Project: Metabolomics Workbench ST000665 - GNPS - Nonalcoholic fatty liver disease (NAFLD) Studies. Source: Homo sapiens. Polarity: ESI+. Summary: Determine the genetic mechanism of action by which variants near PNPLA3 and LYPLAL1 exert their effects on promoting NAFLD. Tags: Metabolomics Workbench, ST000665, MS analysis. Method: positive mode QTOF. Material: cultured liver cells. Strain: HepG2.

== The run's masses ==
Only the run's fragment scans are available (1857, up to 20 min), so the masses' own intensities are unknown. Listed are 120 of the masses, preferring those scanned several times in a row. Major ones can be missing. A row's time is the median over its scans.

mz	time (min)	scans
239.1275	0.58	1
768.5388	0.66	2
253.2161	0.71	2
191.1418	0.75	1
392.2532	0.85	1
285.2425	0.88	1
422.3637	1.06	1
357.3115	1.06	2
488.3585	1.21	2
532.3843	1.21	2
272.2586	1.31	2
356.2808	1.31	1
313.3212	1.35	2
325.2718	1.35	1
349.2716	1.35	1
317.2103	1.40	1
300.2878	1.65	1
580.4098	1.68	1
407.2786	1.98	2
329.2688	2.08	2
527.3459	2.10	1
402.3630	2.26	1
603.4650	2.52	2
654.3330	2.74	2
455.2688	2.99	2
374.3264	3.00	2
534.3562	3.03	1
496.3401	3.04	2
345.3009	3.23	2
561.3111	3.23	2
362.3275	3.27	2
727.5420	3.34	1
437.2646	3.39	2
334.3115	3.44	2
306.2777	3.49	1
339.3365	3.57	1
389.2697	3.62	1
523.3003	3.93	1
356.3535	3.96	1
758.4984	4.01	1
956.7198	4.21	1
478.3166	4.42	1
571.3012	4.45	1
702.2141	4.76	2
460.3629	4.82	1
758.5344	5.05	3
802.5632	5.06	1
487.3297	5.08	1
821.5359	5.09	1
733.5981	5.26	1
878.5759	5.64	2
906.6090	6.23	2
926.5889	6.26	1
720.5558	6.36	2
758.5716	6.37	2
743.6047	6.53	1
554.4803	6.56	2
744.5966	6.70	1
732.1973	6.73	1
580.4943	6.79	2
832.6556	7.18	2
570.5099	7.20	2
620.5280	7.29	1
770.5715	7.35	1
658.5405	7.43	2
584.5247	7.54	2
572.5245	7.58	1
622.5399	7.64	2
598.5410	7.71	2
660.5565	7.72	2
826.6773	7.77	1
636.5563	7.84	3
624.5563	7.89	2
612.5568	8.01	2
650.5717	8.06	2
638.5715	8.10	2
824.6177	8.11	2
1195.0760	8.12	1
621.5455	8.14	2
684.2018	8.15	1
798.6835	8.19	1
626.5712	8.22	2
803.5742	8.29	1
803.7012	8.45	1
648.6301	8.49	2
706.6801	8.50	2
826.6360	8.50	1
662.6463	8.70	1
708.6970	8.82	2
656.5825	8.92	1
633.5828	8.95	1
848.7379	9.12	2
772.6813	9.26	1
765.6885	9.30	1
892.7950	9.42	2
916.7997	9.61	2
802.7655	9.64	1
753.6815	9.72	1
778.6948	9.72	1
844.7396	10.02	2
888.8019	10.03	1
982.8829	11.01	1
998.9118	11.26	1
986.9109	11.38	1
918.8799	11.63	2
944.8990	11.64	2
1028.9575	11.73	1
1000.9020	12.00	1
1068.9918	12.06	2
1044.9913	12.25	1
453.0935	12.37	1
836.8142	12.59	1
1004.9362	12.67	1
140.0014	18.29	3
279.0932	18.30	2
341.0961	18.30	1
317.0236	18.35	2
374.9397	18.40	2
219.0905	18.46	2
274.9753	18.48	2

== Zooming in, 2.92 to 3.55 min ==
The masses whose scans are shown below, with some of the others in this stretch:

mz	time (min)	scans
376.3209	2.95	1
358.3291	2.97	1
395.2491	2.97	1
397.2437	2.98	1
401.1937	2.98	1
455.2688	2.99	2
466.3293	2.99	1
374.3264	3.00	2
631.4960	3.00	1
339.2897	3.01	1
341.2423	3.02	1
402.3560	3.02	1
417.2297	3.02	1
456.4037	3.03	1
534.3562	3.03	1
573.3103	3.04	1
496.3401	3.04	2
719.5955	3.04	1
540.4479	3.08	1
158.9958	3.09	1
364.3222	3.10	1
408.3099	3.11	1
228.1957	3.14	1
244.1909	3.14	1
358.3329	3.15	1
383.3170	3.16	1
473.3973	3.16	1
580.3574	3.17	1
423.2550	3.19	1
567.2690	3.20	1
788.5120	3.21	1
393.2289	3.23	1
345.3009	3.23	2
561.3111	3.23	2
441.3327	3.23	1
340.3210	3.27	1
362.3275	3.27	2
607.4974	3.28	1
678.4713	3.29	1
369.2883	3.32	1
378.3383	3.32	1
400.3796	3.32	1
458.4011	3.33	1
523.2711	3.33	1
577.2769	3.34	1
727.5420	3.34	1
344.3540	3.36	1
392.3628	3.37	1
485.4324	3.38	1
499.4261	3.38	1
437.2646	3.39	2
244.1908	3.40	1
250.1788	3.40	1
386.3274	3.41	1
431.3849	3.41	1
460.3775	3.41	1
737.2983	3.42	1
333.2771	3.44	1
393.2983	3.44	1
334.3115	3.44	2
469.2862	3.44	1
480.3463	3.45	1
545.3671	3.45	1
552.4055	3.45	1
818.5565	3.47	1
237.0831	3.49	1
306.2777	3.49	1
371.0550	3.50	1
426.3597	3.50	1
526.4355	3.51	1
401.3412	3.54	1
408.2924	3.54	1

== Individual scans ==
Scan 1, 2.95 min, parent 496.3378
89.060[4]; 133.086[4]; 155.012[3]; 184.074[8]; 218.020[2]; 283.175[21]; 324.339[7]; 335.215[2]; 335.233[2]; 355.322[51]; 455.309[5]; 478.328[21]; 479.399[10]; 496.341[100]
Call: The ion is C24H51NO7P+. Class: Glycerophospholipids.
Peak assignments: m/z 184.074 C5H15NO4P+ | m/z 355.322 C22H43O3+ | m/z 478.328 C24H49NO6P+ (H2O lost) | m/z 496.341 precursor

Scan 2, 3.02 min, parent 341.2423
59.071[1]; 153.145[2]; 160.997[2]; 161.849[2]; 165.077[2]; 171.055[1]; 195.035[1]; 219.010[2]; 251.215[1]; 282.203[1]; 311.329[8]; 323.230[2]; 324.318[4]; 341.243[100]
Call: Formula: undetermined. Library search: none.

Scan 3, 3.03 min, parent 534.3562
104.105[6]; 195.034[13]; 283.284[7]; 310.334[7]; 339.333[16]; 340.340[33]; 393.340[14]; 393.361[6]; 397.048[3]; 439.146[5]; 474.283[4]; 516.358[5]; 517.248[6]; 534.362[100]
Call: Level 3: LPE 22:2 | C27H52NO7P | [M+H]+.
Peak assignments: m/z 393.340 C25H45O3+ | m/z 534.362 precursor

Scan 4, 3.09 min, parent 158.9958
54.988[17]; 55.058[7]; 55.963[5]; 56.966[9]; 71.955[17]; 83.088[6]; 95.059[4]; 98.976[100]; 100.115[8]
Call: Likely inorganic or metal-containing ion.

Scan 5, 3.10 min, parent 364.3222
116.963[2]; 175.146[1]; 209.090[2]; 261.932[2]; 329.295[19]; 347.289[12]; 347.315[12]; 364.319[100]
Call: Tentative composition C23H42NO2+.

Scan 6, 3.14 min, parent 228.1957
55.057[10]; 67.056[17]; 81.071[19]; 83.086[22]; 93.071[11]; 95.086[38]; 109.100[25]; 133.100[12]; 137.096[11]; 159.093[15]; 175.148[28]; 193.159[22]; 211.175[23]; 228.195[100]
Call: The ion is C13H26NO2+.
Peak assignments: m/z 67.056 C5H7+ | m/z 81.071 C6H9+ | m/z 83.086 C6H11+ | m/z 93.071 C7H9+ | m/z 95.086 C7H11+ | m/z 109.100 C8H13+ | m/z 175.148 C13H19+ (2 H2O + NH3 lost) | m/z 193.159 C13H21O+ (H2O + NH3 lost) | m/z 228.195 precursor

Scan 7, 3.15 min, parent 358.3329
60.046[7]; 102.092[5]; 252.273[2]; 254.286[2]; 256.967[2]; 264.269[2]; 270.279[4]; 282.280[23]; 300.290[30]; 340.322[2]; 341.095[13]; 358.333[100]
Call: Tentatively the lipid Cer 21:0;O2 (C21H43NO3, [M+H]+). The call may need more than this one scan.
Peak assignments: m/z 102.092 C5H12NO+ | m/z 254.286 C17H36N+ | m/z 264.269 C18H34N+ | m/z 270.279 C17H36NO+ (C4H8O2 lost) | m/z 282.280 C18H36NO+ (C3H8O2 lost) | m/z 300.290 C18H38NO2+ (C3H6O lost) | m/z 340.322 C21H42NO2+ (H2O lost) | m/z 358.333 precursor

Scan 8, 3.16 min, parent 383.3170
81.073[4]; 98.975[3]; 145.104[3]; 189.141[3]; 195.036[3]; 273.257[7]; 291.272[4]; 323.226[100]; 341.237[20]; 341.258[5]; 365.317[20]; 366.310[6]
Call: The ion is C23H43O4+. A better scan would help confirm this.

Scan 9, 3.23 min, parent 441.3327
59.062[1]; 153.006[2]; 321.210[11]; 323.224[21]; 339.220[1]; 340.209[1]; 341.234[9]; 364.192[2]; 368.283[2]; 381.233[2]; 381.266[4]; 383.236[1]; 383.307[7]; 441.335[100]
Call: Tentative composition C27H46NaO3+. This ion alone may not settle the call.

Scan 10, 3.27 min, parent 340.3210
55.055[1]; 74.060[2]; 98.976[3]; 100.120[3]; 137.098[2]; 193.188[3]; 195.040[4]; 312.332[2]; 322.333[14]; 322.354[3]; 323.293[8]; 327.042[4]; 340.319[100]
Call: Tentative composition C21H42NO2+.

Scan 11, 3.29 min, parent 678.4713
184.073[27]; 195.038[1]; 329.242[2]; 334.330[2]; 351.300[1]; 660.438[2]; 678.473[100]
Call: Tentative composition C35H69NO9P+.
Peak assignments: m/z 184.073 C5H15NO4P+ | m/z 678.473 precursor

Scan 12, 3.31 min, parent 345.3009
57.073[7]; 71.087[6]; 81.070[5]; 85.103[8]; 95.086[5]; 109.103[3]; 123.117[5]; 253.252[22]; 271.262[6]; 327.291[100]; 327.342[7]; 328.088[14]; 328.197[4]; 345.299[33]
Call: Tentatively the lipid MG 17:0 (C20H40O4, [M+H]+). A better scan would help confirm this.
Peak assignments: m/z 71.087 C5H11+ | m/z 81.070 C6H9+ | m/z 95.086 C7H11+ | m/z 123.117 C9H15+ | m/z 253.252 C17H33O+ (C3H8O3 lost) | m/z 271.262 C17H35O2+ (C3H6O2 lost) | m/z 327.291 C20H39O3+ (H2O lost) | m/z 345.299 precursor

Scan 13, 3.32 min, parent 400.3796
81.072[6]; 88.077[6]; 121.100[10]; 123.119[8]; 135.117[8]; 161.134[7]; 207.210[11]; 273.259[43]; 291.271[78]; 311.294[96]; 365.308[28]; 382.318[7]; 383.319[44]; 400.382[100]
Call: Tentative composition C24H50NO3+.

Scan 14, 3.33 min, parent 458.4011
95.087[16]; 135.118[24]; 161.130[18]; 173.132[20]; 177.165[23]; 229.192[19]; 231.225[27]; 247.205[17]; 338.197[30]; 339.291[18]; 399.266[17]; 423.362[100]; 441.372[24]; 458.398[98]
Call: Tentative composition C30H52NO2+.
Peak assignments: m/z 95.087 C7H11+ | m/z 135.118 C10H15+ | m/z 173.132 C13H17+ | m/z 177.165 C13H21+ | m/z 247.205 C17H27O+ | m/z 423.362 C30H47O+ (H2O + NH3 lost) | m/z 441.372 C30H49O2+ (NH3 lost) | m/z 458.398 precursor

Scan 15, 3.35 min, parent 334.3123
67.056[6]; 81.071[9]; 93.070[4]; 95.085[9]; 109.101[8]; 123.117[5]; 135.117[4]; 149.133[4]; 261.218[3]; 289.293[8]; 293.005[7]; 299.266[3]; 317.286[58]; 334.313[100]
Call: The ion is C22H40NO+.
Peak assignments: m/z 81.071 C6H9+ | m/z 93.070 C7H9+ | m/z 95.085 C7H11+ | m/z 109.101 C8H13+ | m/z 123.117 C9H15+ | m/z 135.117 C10H15+ | m/z 149.133 C11H17+ | m/z 317.286 C22H37O+ (NH3 lost) | m/z 334.313 precursor

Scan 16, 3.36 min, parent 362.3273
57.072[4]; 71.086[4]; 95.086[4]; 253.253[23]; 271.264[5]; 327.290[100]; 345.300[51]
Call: Elutes with scan 12, and together they fit one molecule, C20H40O4, as [M+H]+ there and [M+NH4]+ here. Likely the lipid MG 17:0 (C20H40O4, [M+NH4]+).
Peak assignments: m/z 253.253 C17H33O+ | m/z 271.264 C17H35O2+ (C3H9NO2 lost) | m/z 327.290 C20H39O3+ (H2O + NH3 lost) | m/z 345.300 C20H41O4+ (NH3 lost)

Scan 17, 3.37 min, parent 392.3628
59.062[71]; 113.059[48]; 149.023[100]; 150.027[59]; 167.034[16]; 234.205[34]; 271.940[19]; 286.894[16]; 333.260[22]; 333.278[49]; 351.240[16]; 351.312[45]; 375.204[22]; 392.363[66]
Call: By mass alone: 59.062 C2H7N2+. Formula: undetermined. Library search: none.

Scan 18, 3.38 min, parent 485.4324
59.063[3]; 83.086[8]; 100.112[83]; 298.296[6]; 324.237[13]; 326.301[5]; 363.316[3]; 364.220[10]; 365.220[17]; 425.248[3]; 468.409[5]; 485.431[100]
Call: Formula candidates: C28H57N2O4+, score 0.88. If right, neutral C28H56N2O4, [M+H]+. Assuming C28H57N2O4+: fragments: 468.409 C28H54NO4+, 100.112 C6H14N+, 83.086 C6H11+. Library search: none.

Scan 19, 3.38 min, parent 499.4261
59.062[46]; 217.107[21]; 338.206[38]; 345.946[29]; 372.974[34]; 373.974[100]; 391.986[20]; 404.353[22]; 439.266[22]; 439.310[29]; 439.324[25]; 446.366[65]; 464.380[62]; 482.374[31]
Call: Tentative composition C32H55N2O2+. This ion alone may not settle the call.

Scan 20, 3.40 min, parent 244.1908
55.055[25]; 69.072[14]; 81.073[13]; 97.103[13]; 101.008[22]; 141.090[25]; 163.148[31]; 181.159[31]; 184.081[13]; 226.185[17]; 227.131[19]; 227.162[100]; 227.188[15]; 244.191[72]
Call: The ion is C13H26NO3+. This ion alone may not settle the call.

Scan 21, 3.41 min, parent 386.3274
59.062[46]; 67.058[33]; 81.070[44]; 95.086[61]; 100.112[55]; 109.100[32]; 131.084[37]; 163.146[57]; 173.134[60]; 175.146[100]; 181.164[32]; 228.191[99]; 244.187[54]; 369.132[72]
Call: Tentative composition C22H44NO4+.

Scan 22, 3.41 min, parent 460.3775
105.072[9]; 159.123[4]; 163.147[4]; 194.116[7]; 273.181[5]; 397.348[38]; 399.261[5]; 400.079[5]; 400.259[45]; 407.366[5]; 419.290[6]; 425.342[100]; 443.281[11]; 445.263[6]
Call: Tentative composition C29H50NO3+.
Peak assignments: m/z 397.348 C28H45O+ (CH5NO2 lost) | m/z 425.342 C29H45O2+ (H2O + NH3 lost)

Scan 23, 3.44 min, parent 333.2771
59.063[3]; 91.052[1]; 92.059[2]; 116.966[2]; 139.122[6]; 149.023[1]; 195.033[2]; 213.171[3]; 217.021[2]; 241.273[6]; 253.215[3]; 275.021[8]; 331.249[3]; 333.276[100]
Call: Tentative composition C20H38NaO2+. This ion alone may not settle the call.

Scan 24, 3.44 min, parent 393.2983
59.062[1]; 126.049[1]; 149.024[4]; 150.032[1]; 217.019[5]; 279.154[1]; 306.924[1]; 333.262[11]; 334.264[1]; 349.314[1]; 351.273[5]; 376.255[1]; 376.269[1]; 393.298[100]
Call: Tentative composition C22H42NaO4+. This ion alone may not settle the call.

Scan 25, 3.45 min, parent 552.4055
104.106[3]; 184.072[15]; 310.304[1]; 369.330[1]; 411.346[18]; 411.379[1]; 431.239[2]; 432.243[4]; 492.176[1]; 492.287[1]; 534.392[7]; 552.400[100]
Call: The ion is C28H59NO7P+.
Peak assignments: m/z 104.106 C5H14NO+ | m/z 411.346 C25H47O4+ | m/z 534.392 C28H57NO6P+ (H2O lost) | m/z 552.400 precursor

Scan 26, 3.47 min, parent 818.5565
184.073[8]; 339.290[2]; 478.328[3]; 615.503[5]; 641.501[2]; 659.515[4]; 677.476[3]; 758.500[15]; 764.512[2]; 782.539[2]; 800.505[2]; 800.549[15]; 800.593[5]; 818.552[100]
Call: Mass differences fit H2O to 800.549, 2 H2O to 782.539. Formula: undetermined. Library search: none.

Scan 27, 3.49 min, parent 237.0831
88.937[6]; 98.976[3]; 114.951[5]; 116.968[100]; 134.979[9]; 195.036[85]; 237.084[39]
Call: Likely inorganic or metal-containing ion.

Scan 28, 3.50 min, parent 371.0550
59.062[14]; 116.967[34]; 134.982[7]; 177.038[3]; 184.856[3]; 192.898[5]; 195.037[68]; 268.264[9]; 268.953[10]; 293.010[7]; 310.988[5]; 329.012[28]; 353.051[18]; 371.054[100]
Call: Likely metal adduct ion.

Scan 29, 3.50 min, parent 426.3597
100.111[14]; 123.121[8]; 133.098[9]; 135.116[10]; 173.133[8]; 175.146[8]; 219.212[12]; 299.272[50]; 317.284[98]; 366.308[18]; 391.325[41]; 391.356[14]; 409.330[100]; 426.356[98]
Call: C25H48NO4+; most likely C25H44O4 as [M+NH4]+. No structure assigned.
Peak assignments: m/z 135.116 C10H15+ | m/z 173.133 C13H17+ | m/z 219.212 C16H27+ | m/z 299.272 C22H35+ | m/z 317.284 C22H37O+ | m/z 391.325 C25H43O3+ (H2O + NH3 lost) | m/z 409.330 C25H45O4+ (NH3 lost) | m/z 426.356 precursor

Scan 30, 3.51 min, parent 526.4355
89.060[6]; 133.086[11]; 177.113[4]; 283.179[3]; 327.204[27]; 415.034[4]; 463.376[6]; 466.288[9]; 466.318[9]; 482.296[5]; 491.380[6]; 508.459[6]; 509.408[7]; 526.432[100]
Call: Mass differences fit NH3 to 509.408. By mass alone: 89.060 C4H9O2+. Possible markers: 89.060 (polyethylene glycol unit). Formula: undetermined. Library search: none.

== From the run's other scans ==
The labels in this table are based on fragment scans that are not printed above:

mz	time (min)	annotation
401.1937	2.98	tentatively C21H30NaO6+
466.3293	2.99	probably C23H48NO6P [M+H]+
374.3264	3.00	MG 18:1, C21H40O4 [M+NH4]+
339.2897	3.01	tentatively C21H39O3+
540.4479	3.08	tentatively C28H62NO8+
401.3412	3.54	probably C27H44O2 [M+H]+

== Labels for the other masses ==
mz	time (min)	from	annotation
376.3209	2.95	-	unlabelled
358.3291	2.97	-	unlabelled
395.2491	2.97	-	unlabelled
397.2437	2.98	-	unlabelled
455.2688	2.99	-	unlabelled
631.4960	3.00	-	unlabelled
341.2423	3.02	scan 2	unlabelled
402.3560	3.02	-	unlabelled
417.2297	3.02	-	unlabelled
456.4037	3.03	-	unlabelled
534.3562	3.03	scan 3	LPE 22:2, C27H52NO7P [M+H]+
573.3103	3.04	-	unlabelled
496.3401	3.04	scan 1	C24H51NO7P+
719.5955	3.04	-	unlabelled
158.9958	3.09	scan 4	probably an inorganic or metal-containing ion
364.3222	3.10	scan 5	tentatively C23H42NO2+
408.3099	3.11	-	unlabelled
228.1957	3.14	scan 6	C13H26NO2+
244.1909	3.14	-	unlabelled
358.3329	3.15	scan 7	tentatively Cer 21:0;O2, C21H43NO3 [M+H]+
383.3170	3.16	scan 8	probably C23H43O4+
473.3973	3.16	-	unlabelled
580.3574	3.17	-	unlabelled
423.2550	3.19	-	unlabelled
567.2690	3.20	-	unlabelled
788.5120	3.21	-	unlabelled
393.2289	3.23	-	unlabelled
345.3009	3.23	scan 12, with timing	probably [M+H]+ of the molecule that gives 362.3275 (likely MG 17:0)
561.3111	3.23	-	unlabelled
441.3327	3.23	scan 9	tentatively C27H46NaO3+
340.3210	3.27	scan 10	tentatively C21H42NO2+
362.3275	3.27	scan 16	likely MG 17:0, C20H40O4 [M+NH4]+
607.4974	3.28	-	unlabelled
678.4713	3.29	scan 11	tentatively C35H69NO9P+
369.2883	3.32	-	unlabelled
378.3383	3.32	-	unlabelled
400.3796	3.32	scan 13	tentatively C24H50NO3+
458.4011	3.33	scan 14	tentatively C30H52NO2+
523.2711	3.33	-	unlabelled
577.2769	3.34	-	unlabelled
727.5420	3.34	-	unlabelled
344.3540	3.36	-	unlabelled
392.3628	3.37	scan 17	unlabelled
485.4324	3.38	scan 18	unlabelled
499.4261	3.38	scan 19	tentatively C32H55N2O2+
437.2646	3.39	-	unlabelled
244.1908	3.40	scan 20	probably C13H26NO3+
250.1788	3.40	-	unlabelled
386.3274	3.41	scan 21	tentatively C22H44NO4+
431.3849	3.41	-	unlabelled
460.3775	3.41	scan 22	tentatively C29H50NO3+
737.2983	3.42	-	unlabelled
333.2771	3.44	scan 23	tentatively C20H38NaO2+
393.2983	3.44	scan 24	tentatively C22H42NaO4+
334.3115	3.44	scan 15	C22H40NO+
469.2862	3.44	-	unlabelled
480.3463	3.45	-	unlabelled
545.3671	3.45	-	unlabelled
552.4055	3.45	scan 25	C28H59NO7P+
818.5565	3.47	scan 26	unlabelled
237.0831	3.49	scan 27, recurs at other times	probably an inorganic or metal-containing ion (perhaps background, or a peak's tail)
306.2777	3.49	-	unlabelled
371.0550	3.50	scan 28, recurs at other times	probably a metal adduct ion (perhaps background, or a peak's tail)
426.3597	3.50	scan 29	probably C25H44O4 [M+NH4]+
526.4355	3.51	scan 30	unlabelled
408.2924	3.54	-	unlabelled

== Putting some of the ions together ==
- At 3.27 min, 2 masses probably come from one molecule, likely MG 17:0 (C20H40O4): 362.3275 [M+NH4]+ and 345.3009 [M+H]+.